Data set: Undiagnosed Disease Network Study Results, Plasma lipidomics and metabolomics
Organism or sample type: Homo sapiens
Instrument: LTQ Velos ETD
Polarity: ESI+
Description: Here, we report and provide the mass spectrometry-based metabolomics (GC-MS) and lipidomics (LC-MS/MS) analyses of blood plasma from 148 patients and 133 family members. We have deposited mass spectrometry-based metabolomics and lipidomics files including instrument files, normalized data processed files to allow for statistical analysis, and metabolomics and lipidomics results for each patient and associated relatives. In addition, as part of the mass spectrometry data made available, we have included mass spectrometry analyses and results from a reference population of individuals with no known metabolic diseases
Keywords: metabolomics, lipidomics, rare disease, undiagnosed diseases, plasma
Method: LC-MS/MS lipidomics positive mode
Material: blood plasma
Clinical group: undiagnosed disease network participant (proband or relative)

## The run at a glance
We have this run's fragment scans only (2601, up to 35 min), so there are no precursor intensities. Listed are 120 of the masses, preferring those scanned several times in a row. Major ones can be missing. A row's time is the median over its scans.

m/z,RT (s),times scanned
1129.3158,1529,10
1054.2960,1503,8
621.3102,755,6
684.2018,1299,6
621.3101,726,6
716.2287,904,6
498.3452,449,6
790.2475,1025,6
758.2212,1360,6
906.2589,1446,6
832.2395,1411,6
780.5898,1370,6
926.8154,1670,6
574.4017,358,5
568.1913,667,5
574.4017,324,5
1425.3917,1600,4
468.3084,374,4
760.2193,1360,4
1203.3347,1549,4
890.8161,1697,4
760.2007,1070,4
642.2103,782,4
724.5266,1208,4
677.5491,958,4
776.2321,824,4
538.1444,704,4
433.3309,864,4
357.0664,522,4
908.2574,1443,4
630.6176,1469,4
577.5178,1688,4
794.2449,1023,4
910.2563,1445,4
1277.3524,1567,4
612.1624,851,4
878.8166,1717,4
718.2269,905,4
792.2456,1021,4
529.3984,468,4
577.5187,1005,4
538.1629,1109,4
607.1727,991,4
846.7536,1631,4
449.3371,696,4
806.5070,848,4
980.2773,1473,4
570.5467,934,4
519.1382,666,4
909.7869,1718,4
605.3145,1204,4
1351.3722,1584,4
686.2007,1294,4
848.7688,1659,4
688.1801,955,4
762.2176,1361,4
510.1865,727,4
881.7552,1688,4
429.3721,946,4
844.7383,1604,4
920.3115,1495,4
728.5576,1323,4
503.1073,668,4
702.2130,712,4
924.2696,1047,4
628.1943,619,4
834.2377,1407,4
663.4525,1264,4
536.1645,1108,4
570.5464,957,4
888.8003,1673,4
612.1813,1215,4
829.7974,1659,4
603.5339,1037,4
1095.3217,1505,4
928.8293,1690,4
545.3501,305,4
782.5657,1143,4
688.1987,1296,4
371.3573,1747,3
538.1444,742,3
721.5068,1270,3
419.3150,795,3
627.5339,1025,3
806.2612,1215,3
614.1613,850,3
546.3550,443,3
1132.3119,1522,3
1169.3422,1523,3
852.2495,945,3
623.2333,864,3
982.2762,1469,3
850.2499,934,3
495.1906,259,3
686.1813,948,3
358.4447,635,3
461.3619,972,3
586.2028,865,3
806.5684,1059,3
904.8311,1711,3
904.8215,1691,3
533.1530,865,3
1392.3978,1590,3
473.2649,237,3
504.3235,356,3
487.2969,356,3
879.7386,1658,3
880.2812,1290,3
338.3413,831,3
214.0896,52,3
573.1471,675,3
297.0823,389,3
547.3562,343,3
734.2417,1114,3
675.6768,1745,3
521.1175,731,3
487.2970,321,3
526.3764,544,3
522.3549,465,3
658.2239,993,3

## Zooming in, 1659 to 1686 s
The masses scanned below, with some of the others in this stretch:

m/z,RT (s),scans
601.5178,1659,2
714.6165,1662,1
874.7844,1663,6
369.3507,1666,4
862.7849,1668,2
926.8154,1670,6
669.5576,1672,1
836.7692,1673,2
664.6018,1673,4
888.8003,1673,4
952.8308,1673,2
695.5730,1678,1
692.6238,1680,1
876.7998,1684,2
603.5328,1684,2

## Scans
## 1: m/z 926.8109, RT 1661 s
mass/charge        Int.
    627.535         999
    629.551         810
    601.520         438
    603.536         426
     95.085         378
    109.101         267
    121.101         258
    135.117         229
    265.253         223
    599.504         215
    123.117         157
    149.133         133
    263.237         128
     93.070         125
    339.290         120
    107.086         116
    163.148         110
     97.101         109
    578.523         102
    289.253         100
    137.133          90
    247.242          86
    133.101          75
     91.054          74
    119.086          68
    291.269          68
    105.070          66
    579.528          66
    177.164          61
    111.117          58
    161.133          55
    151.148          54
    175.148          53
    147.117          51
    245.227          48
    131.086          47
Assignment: Ion formula probably C59H108NO6+.
Peak assignments:
- 629.551: C41H73O4+
- 627.535: C41H71O4+
- 603.536: C39H71O4+
- 601.520: C39H69O4+
- 599.504: C39H67O4+
- 339.290: C21H39O3+
- 291.269: C20H35O+
- 289.253: C20H33O+
- 265.253: C18H33O+
- 263.237: C18H31O+
- 247.242: C18H31+
- 245.227: C18H29+
- 177.164: C13H21+
- 175.148: C13H19+
- 163.148: C12H19+
- 161.133: C12H17+
- 151.148: C11H19+
- 149.133: C11H17+
- 147.117: C11H15+
- 137.133: C10H17+
- 135.117: C10H15+
- 133.101: C10H13+
- 131.086: C10H11+
- 123.117: C9H15+
- 121.101: C9H13+
- 119.086: C9H11+
- 111.117: C8H15+
- 109.101: C8H13+
- 107.086: C8H11+
- 105.070: C8H9+
- 97.101: C7H13+
- 95.085: C7H11+
- 93.070: C7H9+
- 91.054: C7H7+

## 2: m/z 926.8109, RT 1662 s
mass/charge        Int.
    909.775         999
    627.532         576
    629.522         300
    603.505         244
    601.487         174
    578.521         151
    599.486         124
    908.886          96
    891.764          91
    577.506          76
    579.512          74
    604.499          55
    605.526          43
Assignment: Ion formula probably C59H106NO6+. What was isolated is the M+2 isotope of that ion.

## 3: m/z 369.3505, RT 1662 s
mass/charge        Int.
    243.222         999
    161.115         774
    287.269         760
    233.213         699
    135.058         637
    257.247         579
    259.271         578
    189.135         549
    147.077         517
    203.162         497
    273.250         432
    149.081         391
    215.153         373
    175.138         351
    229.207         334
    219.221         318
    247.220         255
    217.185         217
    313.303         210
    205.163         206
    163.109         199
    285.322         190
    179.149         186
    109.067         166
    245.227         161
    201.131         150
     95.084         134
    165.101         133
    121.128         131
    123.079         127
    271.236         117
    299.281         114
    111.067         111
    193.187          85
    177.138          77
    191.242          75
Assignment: Composition C27H45+; not identified further. This scan alone may not settle the call. Some main peaks are unassigned, so the spectrum may be mixed.

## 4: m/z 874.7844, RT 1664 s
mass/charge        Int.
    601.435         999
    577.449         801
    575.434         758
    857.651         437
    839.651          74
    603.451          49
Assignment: Composition C55H104NO6+; not identified further. This scan alone may not settle the call. Some main peaks are unassigned, so the spectrum may be mixed.

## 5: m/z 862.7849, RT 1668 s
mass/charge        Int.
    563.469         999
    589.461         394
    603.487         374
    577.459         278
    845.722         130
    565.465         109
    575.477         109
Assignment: Composition C54H104NO6+; not identified further. This scan alone may not settle the call. Some main peaks are unassigned, so the spectrum may be mixed.

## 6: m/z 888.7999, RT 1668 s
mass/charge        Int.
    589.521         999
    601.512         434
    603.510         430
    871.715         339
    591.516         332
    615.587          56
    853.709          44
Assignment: Ion formula probably C56H106NO6+.

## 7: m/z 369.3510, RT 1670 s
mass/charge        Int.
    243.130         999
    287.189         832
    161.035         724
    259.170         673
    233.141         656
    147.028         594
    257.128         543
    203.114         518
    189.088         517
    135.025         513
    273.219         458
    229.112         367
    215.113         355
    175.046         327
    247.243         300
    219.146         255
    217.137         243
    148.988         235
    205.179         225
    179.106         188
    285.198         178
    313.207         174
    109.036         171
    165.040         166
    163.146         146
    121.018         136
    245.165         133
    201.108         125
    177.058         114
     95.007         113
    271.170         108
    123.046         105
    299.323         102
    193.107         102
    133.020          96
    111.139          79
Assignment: Composition C27H45+; not identified further. This scan alone may not settle the call. Some main peaks are unassigned, so the spectrum may be mixed.

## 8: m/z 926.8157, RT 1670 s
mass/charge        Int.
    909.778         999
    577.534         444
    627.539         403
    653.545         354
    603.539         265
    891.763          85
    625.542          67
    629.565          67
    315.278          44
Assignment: Composition C59H108NO6+; not identified further.

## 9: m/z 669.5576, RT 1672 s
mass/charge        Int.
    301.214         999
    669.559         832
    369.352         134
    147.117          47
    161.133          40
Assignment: A weak lead: CE 18:3, C45H74O2, [M+Na]+. (p = 0.55).
Peak assignments:
- 669.559: precursor
- 369.352: C27H45+
- 301.214: C18H30NaO2+
- 161.133: C12H17+
- 147.117: C11H15+

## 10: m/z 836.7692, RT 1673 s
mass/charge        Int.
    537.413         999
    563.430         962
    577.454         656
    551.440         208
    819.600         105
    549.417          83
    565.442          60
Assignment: Ion formula probably C52H102NO6+. This scan alone may not settle the call. Some main peaks are unassigned, so the spectrum may be mixed.

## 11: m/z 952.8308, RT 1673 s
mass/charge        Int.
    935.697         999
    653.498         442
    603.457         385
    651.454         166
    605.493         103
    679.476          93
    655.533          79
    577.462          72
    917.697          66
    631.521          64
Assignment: Ion formula probably C61H110NO6+. Some main peaks are unassigned, so the spectrum may be mixed.

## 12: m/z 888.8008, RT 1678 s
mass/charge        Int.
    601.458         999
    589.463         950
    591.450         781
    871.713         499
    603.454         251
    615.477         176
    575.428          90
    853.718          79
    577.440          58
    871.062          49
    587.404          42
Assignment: Composition C56H106NO6+; not identified further. This scan alone may not settle the call. Some main peaks are unassigned, so the spectrum may be mixed.

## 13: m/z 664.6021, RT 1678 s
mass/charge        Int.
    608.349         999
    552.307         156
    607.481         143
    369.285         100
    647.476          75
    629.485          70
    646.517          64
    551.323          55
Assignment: Comes out with scan 9, and the two masses fit one molecule, C45H74O2, as [M+Na]+ there and [M+NH4]+ here. That would make the ion C45H78NO2+.

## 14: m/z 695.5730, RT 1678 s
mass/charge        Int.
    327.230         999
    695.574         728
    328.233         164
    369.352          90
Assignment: Probably CE 20:4, C47H76O2, as [M+Na]+. (p = 0.80).
Peak assignments:
- 695.574: precursor
- 369.352: C27H45+
- 327.230: C20H32NaO2+

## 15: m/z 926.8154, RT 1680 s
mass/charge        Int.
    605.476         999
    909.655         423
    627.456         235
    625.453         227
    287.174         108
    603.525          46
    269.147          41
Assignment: Ion formula probably C59H108NO6+.
Peak assignments:
- 605.476: C37H65O6+

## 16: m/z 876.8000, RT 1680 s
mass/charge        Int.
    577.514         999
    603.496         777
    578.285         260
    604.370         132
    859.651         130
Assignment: Ion formula probably C55H106NO6+. Some main peaks are unassigned, so the spectrum may be mixed.

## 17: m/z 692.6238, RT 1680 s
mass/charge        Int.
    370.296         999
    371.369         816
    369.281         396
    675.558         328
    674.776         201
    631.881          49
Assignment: Ion formula probably C47H80NO2+. What was isolated is the M+2 isotope of that ion.

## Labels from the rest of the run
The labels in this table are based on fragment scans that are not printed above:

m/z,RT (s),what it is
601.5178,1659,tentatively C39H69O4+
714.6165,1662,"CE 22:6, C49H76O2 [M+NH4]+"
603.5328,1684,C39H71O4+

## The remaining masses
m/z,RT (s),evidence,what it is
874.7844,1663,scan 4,probably C55H104NO6+ (the spectrum may be mixed)
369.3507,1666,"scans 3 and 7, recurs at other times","probably C27H45+ (the spectrum may be mixed) (perhaps background, or a peak's tail)"
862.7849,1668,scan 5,probably C54H104NO6+ (the spectrum may be mixed)
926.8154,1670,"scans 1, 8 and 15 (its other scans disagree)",tentatively C59H108NO6+
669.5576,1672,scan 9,"tentatively CE 18:3, C45H74O2 [M+Na]+"
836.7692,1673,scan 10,tentatively C52H102NO6+ (the spectrum may be mixed)
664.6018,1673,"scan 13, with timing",probably [M+NH4]+ of the molecule that gives 669.5576 (tentatively CE 18:3)
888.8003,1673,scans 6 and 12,tentatively C56H106NO6+
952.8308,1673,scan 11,tentatively C61H110NO6+ (the spectrum may be mixed)
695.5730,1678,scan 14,"likely CE 20:4, C47H76O2 [M+Na]+"
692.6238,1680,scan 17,perhaps an isotope peak of C47H80NO2+
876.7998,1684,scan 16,tentatively C55H106NO6+ (the spectrum may be mixed)

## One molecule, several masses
- At 1672 s, 2 masses probably come from one molecule, tentatively CE 18:3 (C45H74O2): 669.5576 [M+Na]+ and 664.6018 [M+NH4]+.